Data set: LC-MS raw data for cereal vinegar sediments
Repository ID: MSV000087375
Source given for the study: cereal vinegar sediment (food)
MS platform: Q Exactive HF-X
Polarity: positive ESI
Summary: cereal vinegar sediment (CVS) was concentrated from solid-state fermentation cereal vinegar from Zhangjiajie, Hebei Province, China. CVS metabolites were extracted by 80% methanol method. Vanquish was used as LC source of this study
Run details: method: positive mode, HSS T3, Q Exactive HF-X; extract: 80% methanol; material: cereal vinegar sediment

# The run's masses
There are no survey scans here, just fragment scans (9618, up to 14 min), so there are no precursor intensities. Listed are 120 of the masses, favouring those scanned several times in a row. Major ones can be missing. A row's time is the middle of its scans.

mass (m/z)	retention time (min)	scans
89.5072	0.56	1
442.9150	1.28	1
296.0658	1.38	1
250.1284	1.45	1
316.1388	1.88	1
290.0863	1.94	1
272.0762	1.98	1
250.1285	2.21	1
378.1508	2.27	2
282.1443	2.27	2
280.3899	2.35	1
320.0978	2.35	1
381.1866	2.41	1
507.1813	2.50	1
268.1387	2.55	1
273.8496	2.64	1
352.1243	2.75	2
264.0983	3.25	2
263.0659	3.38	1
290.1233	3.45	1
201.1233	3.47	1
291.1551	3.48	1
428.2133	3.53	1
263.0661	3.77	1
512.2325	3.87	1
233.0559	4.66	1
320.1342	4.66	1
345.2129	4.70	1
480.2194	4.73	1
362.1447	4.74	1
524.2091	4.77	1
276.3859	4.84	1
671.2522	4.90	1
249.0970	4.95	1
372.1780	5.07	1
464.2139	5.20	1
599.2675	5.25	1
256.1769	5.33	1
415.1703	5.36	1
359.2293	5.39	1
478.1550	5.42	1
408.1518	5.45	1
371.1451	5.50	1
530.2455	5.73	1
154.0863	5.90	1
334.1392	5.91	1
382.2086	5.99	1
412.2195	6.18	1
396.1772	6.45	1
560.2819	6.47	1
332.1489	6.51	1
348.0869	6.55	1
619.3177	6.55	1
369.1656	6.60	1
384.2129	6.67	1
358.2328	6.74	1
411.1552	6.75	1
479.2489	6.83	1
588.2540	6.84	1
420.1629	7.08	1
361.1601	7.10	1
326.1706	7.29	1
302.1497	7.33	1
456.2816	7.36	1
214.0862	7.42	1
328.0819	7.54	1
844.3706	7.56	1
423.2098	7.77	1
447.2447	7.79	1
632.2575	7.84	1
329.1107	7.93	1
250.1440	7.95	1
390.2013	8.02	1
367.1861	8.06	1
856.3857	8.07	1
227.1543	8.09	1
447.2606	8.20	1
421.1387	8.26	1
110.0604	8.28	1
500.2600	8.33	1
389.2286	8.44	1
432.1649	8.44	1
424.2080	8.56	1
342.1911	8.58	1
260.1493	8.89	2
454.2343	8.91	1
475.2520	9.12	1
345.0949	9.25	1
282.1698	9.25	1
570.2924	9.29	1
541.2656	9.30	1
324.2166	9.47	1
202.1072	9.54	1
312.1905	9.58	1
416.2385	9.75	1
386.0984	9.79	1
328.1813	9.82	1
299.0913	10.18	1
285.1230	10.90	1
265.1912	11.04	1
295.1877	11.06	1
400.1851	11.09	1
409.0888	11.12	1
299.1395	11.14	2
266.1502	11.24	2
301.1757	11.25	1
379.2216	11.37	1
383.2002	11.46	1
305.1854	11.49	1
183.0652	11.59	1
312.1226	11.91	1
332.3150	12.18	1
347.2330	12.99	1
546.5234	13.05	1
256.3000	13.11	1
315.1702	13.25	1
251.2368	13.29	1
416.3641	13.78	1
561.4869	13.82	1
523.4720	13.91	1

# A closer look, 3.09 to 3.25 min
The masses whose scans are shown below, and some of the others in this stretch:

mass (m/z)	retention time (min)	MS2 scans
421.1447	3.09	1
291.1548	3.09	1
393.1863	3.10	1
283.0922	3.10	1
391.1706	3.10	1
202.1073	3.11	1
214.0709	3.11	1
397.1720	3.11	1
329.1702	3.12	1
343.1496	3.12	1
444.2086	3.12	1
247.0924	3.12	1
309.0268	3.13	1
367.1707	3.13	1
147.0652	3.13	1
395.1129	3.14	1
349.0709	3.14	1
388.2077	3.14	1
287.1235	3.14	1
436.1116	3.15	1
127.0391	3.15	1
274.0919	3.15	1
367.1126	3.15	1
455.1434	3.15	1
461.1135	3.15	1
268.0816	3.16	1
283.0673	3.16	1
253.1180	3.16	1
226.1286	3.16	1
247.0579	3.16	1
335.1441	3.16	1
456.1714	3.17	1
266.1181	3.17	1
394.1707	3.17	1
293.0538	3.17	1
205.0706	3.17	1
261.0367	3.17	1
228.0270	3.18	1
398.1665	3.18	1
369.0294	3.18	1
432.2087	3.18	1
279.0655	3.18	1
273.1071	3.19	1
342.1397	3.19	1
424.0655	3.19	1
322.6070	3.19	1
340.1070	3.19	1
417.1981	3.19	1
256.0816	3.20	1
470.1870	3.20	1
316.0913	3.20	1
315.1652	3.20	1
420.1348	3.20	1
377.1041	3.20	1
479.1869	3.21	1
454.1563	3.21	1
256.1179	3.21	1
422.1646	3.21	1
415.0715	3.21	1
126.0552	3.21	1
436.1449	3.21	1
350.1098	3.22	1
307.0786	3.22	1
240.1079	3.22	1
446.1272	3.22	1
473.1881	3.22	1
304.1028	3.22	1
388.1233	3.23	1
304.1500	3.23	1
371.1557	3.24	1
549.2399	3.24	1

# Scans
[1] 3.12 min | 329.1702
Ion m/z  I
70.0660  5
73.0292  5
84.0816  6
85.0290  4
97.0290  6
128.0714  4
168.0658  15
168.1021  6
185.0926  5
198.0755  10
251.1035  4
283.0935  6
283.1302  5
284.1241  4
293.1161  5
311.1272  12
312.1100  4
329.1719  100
Neutral losses: C2H6O to 283.1302. Low-mass fragments fit 128.0714 C6H10NO2+, 97.0290 C5H5O2+, 85.0290 C4H5O2+, 84.0816 C5H10N+, 73.0292 C3H5O2+, 70.0660 C4H8N+. Commonly read as 84.0816 (lysine or pipecolate immonium), 70.0660 (proline immonium), though other structures fit.

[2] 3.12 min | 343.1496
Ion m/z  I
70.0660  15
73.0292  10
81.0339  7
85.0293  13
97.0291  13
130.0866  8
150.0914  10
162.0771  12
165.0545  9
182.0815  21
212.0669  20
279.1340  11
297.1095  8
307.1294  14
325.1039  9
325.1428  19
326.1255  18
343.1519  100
The ion is C15H23N2O7+.
Peaks: m/z 343.1519 C15H23N2O7+ precursor | m/z 326.1255 C15H20NO7+ (NH3 lost) | m/z 307.1294 C15H19N2O5+ (2 H2O lost) | m/z 297.1095 C13H17N2O6+ (C2H6O lost) | m/z 182.0815 C9H12NO3+ | m/z 165.0545 C9H9O3+ | m/z 162.0771 C6H12NO4+ | m/z 150.0914 C9H12NO+ | m/z 130.0866 C6H12NO2+ | m/z 97.0291 C5H5O2+ | m/z 85.0293 C4H5O2+ | m/z 81.0339 C5H5O+ | m/z 73.0292 C3H5O2+ | m/z 70.0660 C4H8N+

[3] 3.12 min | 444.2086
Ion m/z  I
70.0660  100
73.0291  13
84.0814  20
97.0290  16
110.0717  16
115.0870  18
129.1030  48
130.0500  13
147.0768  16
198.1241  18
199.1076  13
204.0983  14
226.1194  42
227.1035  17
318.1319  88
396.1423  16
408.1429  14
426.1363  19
Low-mass fragments fit 147.0768 C5H11N2O3+, 130.0500 C5H8NO3+, 129.1030 C6H13N2O+, 115.0870 C5H11N2O+, 110.0717 C5H8N3+, 97.0290 C5H5O2+, 84.0814 C5H10N+, 73.0291 C3H5O2+, 70.0660 C4H8N+. Commonly read as 110.0717 (histidine immonium), 84.0814 (lysine or pipecolate immonium), 70.0660 (proline immonium), though other structures fit. Candidate ion formulas, none certain: C18H30N5O8+ 0.09.

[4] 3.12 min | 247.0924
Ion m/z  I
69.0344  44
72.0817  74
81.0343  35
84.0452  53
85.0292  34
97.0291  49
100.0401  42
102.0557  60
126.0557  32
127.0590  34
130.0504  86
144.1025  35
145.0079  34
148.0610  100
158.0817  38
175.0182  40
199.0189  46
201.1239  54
Ion C9H15N2O6+, likely [M+H]+ of C9H14N2O6; structure open.
Peaks: m/z 158.0817 C7H12NO3+ (C2H3NO3 lost) | m/z 148.0610 C5H10NO4+ (C4H5NO2 lost) | m/z 144.1025 C7H14NO2+ | m/z 130.0504 C5H8NO3+ | m/z 126.0557 C6H8NO2+ | m/z 102.0557 C4H8NO2+ | m/z 100.0401 C4H6NO2+ | m/z 97.0291 C5H5O2+ | m/z 85.0292 C4H5O2+ | m/z 84.0452 C4H6NO+ | m/z 81.0343 C5H5O+ | m/z 72.0817 C4H10N+ | m/z 69.0344 C4H5O+

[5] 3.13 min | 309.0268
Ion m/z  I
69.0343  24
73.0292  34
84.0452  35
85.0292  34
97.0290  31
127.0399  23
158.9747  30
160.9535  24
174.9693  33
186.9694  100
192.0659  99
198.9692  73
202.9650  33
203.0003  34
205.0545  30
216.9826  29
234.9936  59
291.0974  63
Low-mass fragments fit 127.0399 C6H7O3+, 97.0290 C5H5O2+, 85.0292 C4H5O2+, 84.0452 C4H6NO+, 73.0292 C3H5O2+, 69.0343 C4H5O+. Commonly read as 84.0452 (glutamate or glutamine fragment), though other structures fit.

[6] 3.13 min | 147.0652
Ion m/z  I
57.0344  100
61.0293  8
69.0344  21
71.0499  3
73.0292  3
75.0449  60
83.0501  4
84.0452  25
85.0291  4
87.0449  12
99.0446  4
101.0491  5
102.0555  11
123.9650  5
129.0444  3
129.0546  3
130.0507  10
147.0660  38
The ion is C6H11O4+.
Peaks: m/z 147.0660 C6H11O4+ precursor | m/z 87.0449 C4H7O2+ (C2H4O2 lost) | m/z 85.0291 C4H5O2+ (C2H6O2 lost) | m/z 75.0449 C3H7O2+ (C3H4O2 lost) | m/z 69.0344 C4H5O+ (C2H6O3 lost) | m/z 61.0293 C2H5O2+ (C4H6O2 lost) | m/z 57.0344 C3H5O+ (C3H6O3 lost)

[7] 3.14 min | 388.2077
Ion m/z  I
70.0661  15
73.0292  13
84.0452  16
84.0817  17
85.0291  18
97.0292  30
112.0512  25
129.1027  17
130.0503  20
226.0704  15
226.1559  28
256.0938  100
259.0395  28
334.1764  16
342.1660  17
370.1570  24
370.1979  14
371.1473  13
Ion C17H30N3O7+, likely [M+H]+ of C17H29N3O7; structure open.
Peaks: m/z 370.1979 C17H28N3O6+ (H2O lost) | m/z 256.0938 C10H14N3O5+ | m/z 226.1559 C11H20N3O2+ | m/z 130.0503 C5H8NO3+ | m/z 129.1027 C6H13N2O+ | m/z 112.0512 C4H6N3O+ | m/z 97.0292 C5H5O2+ | m/z 85.0291 C4H5O2+ | m/z 84.0817 C5H10N+ | m/z 84.0452 C4H6NO+ | m/z 73.0292 C3H5O2+ | m/z 70.0661 C4H8N+

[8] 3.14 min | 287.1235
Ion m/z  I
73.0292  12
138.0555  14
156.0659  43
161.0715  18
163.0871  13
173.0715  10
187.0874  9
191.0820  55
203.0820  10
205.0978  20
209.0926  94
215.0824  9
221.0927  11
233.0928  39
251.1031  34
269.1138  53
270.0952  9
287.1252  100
Ion C12H19N2O6+, likely [M+H]+ of C12H18N2O6; structure open.
Peaks: m/z 287.1252 C12H19N2O6+ precursor | m/z 269.1138 C12H17N2O5+ (H2O lost) | m/z 251.1031 C12H15N2O4+ (2 H2O lost) | m/z 233.0928 C12H13N2O3+ (3 H2O lost) | m/z 221.0927 C11H13N2O3+ | m/z 215.0824 C12H11N2O2+ | m/z 209.0926 C10H13N2O3+ (C2H6O3 lost) | m/z 205.0978 C11H13N2O2+ | m/z 203.0820 C11H11N2O2+ | m/z 191.0820 C10H11N2O2+ | m/z 187.0874 C11H11N2O+ | m/z 173.0715 C10H9N2O+ | m/z 163.0871 C9H11N2O+ | m/z 161.0715 C9H9N2O+ | m/z 156.0659 C7H10NO3+ | m/z 138.0555 C7H8NO2+ | m/z 73.0292 C3H5O2+

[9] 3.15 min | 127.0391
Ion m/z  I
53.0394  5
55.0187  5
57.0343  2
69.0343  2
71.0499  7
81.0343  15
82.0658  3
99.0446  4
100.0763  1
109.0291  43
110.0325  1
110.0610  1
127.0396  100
The ion is C6H7O3+.
Peaks: m/z 127.0396 C6H7O3+ precursor | m/z 109.0291 C6H5O2+ (H2O lost) | m/z 99.0446 C5H7O2+ (CO lost) | m/z 81.0343 C5H5O+ (CH2O2 lost) | m/z 71.0499 C4H7O+ (C2O2 lost) | m/z 69.0343 C4H5O+ (C2H2O2 lost) | m/z 55.0187 C3H3O+ (C3H4O2 lost) | m/z 53.0394 C4H5+ (C2H2O3 lost)

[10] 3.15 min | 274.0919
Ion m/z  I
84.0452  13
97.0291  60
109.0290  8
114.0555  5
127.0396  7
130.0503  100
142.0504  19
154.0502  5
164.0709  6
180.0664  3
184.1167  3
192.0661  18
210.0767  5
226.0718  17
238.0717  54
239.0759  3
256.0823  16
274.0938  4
The ion is C11H16NO7+.
Chance of each structure for C11H17NO8 [M+H-H2O]+: N-Fructosyl pyroglutamate, O=C(O)C1CCC(=O)N1CC1(O)OC(CO)C(O)C1O (0.12) | O=C(O)C1CCC(=O)N1CC1(O)OCC(O)C(O)C1O (0.07) | O=C(CN1C(=O)CCC1C(=O)O)C(O)C(O)C(O)CO (0.04) | something else (0.77)
Peaks: m/z 274.0938 C11H16NO7+ precursor | m/z 256.0823 C11H14NO6+ (H2O lost) | m/z 238.0717 C11H12NO5+ (2 H2O lost) | m/z 226.0718 C10H12NO5+ (CH4O2 lost) | m/z 210.0767 C10H12NO4+ (CH2O2 + H2O lost) | m/z 192.0661 C10H10NO3+ | m/z 164.0709 C9H10NO2+ | m/z 154.0502 C7H8NO3+ | m/z 142.0504 C6H8NO3+ | m/z 130.0503 C5H8NO3+ | m/z 127.0396 C6H7O3+ | m/z 114.0555 C5H8NO2+ | m/z 109.0290 C6H5O2+ | m/z 97.0291 C5H5O2+ | m/z 84.0452 C4H6NO+

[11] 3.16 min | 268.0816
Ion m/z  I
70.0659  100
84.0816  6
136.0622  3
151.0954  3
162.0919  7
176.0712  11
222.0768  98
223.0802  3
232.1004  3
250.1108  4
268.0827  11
The ion is C12H14NO6+.
Peaks: m/z 268.0827 C12H14NO6+ precursor | m/z 222.0768 C11H12NO4+ (CH2O2 lost) | m/z 176.0712 C10H10NO2+ (C2H4O4 lost) | m/z 162.0919 C10H12NO+ | m/z 84.0816 C5H10N+ | m/z 70.0659 C4H8N+

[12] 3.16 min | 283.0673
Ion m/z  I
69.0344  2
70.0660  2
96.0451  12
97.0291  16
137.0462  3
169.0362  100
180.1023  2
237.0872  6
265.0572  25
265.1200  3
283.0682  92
Ion C10H11N4O6+, likely [M+H]+ of C10H10N4O6; structure open.
Peaks: m/z 283.0682 C10H11N4O6+ precursor | m/z 265.0572 C10H9N4O5+ (H2O lost) | m/z 169.0362 C5H5N4O3+ | m/z 97.0291 C5H5O2+ | m/z 96.0451 C5H6NO+

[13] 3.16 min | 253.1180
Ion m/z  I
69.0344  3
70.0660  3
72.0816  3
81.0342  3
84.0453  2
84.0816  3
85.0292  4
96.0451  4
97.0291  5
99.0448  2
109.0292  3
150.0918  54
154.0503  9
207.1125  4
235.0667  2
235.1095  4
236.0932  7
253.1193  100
The ion is C12H17N2O4+.
Peaks: m/z 253.1193 C12H17N2O4+ precursor | m/z 236.0932 C12H14NO4+ (NH3 lost) | m/z 235.1095 C12H15N2O3+ (H2O lost) | m/z 154.0503 C7H8NO3+ (C5H9NO lost) | m/z 150.0918 C9H12NO+ | m/z 109.0292 C6H5O2+ | m/z 97.0291 C5H5O2+ | m/z 96.0451 C5H6NO+ | m/z 85.0292 C4H5O2+ | m/z 84.0816 C5H10N+ | m/z 84.0453 C4H6NO+ | m/z 81.0342 C5H5O+ | m/z 72.0816 C4H10N+ | m/z 70.0660 C4H8N+ | m/z 69.0344 C4H5O+

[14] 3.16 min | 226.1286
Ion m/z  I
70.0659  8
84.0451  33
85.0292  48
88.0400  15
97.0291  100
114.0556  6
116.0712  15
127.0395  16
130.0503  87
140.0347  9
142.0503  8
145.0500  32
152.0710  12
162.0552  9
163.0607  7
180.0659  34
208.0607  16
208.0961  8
The ion is C8H20NO6+.
Peaks: m/z 163.0607 C6H11O5+ | m/z 145.0500 C6H9O4+ | m/z 127.0395 C6H7O3+ | m/z 97.0291 C5H5O2+ | m/z 85.0292 C4H5O2+

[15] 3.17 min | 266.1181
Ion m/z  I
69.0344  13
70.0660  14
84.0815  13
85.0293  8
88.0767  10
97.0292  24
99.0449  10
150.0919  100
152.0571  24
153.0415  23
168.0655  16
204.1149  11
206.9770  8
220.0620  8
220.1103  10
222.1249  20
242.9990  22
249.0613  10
Candidate ion formulas, none certain: C17H16NO2+ 0.67. Assuming C17H16NO2+: peaks explained: 150.0919 C9H12NO+, 99.0449 C5H7O2+, 97.0292 C5H5O2+, 85.0293 C4H5O2+, 84.0815 C5H10N+, 70.0660 C4H8N+, 69.0344 C4H5O+.

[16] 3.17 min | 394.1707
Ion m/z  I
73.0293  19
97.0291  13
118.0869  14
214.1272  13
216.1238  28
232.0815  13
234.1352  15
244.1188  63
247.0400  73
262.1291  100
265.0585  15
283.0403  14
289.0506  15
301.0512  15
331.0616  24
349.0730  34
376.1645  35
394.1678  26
Best ion formula, uncertain: C16H28NO10+.
Peaks: m/z 262.1291 C11H20NO6+ | m/z 244.1188 C11H18NO5+ | m/z 234.1352 C10H20NO5+ | m/z 216.1238 C10H18NO4+ | m/z 118.0869 C5H12NO2+ | m/z 97.0291 C5H5O2+ | m/z 73.0293 C3H5O2+

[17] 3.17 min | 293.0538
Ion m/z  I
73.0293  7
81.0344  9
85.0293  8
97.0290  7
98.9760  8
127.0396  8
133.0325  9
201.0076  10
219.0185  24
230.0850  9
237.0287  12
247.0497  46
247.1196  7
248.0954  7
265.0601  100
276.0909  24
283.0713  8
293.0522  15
Reads as metal adduct ion.

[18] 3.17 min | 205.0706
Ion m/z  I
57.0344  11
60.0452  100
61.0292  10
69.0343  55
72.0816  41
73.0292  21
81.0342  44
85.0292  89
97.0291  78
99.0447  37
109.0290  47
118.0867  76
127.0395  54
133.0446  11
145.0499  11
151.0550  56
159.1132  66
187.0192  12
The ion is C8H13O6+.
Peaks: m/z 145.0499 C6H9O4+ (C2H4O2 lost) | m/z 127.0395 C6H7O3+ (C2H6O3 lost) | m/z 109.0290 C6H5O2+ | m/z 99.0447 C5H7O2+ | m/z 97.0291 C5H5O2+ | m/z 85.0292 C4H5O2+ | m/z 81.0342 C5H5O+ | m/z 73.0292 C3H5O2+ | m/z 69.0343 C4H5O+ | m/z 61.0292 C2H5O2+ | m/z 57.0344 C3H5O+

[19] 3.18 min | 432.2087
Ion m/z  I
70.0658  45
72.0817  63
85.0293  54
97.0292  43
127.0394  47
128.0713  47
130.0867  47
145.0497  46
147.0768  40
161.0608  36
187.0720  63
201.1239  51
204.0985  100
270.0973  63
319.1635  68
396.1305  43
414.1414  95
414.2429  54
Low-mass fragments fit 147.0768 C5H11N2O3+, 130.0867 C6H12NO2+, 128.0713 C6H10NO2+, 127.0394 C6H7O3+, 97.0292 C5H5O2+, 85.0293 C4H5O2+, 72.0817 C4H10N+, 70.0658 C4H8N+. Commonly read as 70.0658 (proline immonium), though other structures fit.

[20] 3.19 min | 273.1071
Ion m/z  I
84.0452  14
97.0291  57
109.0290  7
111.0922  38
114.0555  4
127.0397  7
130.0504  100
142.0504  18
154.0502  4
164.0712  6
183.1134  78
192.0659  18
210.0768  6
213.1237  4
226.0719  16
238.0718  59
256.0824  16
The ion is C11H17N2O6+.
Peaks: m/z 256.0824 C11H14NO6+ (NH3 lost) | m/z 238.0718 C11H12NO5+ (H2O + NH3 lost) | m/z 226.0719 C10H12NO5+ (CH5NO lost) | m/z 210.0768 C10H12NO4+ (CH5NO2 lost) | m/z 192.0659 C10H10NO3+ | m/z 183.1134 C9H15N2O2+ (C2H2O4 lost) | m/z 164.0712 C9H10NO2+ | m/z 154.0502 C7H8NO3+ | m/z 142.0504 C6H8NO3+ | m/z 130.0504 C5H8NO3+ | m/z 127.0397 C6H7O3+ | m/z 114.0555 C5H8NO2+ | m/z 111.0922 C6H11N2+ | m/z 109.0290 C6H5O2+ | m/z 97.0291 C5H5O2+ | m/z 84.0452 C4H6NO+

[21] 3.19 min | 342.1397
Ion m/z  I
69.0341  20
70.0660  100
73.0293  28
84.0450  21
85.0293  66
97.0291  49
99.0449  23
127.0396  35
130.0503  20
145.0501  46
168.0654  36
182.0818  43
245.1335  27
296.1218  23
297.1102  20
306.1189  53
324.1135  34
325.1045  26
Best ion formula, uncertain: C12H24NO10+.
Peaks: m/z 306.1189 C12H20NO8+ (2 H2O lost) | m/z 182.0818 C9H12NO3+ | m/z 168.0654 C8H10NO3+ | m/z 145.0501 C6H9O4+ | m/z 130.0503 C5H8NO3+ | m/z 127.0396 C6H7O3+ | m/z 99.0449 C5H7O2+ | m/z 97.0291 C5H5O2+ | m/z 85.0293 C4H5O2+ | m/z 84.0450 C4H6NO+ | m/z 73.0293 C3H5O2+ | m/z 70.0660 C4H8N+ | m/z 69.0341 C4H5O+

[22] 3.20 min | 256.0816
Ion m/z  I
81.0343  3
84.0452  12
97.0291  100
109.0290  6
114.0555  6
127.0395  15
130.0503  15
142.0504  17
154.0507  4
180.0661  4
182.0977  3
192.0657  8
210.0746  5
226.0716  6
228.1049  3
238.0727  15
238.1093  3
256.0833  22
The ion is C11H14NO6+.
Peaks: m/z 256.0833 C11H14NO6+ precursor | m/z 238.0727 C11H12NO5+ (H2O lost) | m/z 226.0716 C10H12NO5+ (CH2O lost) | m/z 192.0657 C10H10NO3+ (CH2O2 + H2O lost) | m/z 142.0504 C6H8NO3+ | m/z 130.0503 C5H8NO3+ | m/z 127.0395 C6H7O3+ | m/z 114.0555 C5H8NO2+ | m/z 109.0290 C6H5O2+ | m/z 97.0291 C5H5O2+ | m/z 84.0452 C4H6NO+

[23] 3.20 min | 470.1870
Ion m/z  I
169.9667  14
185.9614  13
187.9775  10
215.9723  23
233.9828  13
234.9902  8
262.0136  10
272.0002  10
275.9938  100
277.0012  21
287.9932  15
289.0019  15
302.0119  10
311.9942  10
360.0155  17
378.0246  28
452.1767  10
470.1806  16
No confident match or formula.

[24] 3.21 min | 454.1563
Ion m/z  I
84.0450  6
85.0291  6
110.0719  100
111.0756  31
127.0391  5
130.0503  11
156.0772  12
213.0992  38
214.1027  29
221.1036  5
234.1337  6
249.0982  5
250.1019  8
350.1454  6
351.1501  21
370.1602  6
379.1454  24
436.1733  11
Best ion formula, uncertain: C17H28NO13+. Another ion of the same compound would help confirm this.

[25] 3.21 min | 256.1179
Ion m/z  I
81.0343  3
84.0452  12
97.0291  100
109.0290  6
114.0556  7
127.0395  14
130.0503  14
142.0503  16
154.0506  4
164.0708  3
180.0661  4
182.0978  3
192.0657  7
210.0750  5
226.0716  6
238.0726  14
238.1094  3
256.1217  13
The ion is C12H18NO5+.
Peaks: m/z 256.1217 C12H18NO5+ precursor | m/z 226.0716 C10H12NO5+ (C2H6 lost) | m/z 192.0657 C10H10NO3+ | m/z 180.0661 C9H10NO3+ (C3H8O2 lost) | m/z 142.0503 C6H8NO3+ | m/z 130.0503 C5H8NO3+ | m/z 127.0395 C6H7O3+ | m/z 114.0556 C5H8NO2+ | m/z 109.0290 C6H5O2+ | m/z 97.0291 C5H5O2+ | m/z 84.0452 C4H6NO+

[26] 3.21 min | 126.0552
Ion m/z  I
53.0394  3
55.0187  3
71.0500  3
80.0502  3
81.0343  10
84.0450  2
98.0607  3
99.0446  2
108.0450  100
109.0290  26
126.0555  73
The ion is C6H8NO2+.
Peaks: m/z 126.0555 C6H8NO2+ precursor | m/z 109.0290 C6H5O2+ (NH3 lost) | m/z 108.0450 C6H6NO+ (H2O lost) | m/z 81.0343 C5H5O+ (CH3NO lost)

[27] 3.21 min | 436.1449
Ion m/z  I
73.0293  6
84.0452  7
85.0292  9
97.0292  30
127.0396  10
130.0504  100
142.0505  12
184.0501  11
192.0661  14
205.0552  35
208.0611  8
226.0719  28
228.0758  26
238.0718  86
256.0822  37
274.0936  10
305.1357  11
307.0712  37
The ion is C17H26NO12+.
Peaks: m/z 307.0712 C14H13NO7+• | m/z 274.0936 C11H16NO7+ | m/z 256.0822 C11H14NO6+ | m/z 238.0718 C11H12NO5+ | m/z 226.0719 C10H12NO5+ | m/z 208.0611 C10H10NO4+ | m/z 192.0661 C10H10NO3+ | m/z 142.0505 C6H8NO3+ | m/z 130.0504 C5H8NO3+ | m/z 127.0396 C6H7O3+ | m/z 97.0292 C5H5O2+ | m/z 85.0292 C4H5O2+ | m/z 84.0452 C4H6NO+ | m/z 73.0293 C3H5O2+

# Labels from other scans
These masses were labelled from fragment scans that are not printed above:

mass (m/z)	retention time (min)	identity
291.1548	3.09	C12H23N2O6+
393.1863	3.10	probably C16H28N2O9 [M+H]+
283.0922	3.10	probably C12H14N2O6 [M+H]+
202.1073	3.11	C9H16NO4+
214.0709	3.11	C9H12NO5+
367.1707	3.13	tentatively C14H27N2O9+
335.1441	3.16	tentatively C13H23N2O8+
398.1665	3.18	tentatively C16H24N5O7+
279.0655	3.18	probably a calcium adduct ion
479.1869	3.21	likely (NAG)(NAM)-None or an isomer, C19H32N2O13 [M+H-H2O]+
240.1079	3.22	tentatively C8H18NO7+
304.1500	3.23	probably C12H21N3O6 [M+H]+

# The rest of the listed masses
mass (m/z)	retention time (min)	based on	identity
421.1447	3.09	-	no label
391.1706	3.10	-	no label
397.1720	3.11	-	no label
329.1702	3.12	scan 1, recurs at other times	no label (perhaps background, or a peak's tail)
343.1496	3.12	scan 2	C15H23N2O7+
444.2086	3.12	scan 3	no label
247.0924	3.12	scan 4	probably C9H14N2O6 [M+H]+
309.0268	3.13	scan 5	no label
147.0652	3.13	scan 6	C6H11O4+
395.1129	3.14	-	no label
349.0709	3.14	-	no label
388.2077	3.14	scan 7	probably C17H29N3O7 [M+H]+
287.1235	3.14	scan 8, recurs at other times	probably C12H18N2O6 [M+H]+ (perhaps background, or a peak's tail)
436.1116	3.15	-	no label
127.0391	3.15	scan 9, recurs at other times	C6H7O3+ (perhaps background, or a peak's tail)
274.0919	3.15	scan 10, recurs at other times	C11H16NO7+ (perhaps background, or a peak's tail)
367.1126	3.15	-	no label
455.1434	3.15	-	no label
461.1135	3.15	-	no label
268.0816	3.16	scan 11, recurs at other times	C12H14NO6+ (perhaps background, or a peak's tail)
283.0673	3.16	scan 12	probably C10H10N4O6 [M+H]+
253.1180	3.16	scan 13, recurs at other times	C12H17N2O4+ (perhaps background, or a peak's tail)
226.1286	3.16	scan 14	C8H20NO6+
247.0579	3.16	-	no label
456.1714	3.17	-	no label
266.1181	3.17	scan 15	no label
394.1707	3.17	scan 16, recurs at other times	tentatively C16H28NO10+ (perhaps background, or a peak's tail)
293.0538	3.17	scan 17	probably a metal adduct ion
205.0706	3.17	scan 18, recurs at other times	C8H13O6+ (perhaps background, or a peak's tail)
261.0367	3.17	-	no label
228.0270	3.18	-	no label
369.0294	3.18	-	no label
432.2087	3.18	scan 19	no label
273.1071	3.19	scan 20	C11H17N2O6+
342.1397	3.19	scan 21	tentatively C12H24NO10+
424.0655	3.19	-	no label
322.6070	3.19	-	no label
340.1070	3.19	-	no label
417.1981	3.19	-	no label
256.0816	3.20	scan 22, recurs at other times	C11H14NO6+ (perhaps background, or a peak's tail)
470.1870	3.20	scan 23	no label
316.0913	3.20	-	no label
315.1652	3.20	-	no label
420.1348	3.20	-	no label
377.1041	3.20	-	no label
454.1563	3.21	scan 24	tentatively C17H28NO13+
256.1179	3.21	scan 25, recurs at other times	C12H18NO5+ (perhaps background, or a peak's tail)
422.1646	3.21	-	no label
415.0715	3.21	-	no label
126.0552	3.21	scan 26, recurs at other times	C6H8NO2+ (perhaps background, or a peak's tail)
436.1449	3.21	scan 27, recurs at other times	C17H26NO12+ (perhaps background, or a peak's tail)
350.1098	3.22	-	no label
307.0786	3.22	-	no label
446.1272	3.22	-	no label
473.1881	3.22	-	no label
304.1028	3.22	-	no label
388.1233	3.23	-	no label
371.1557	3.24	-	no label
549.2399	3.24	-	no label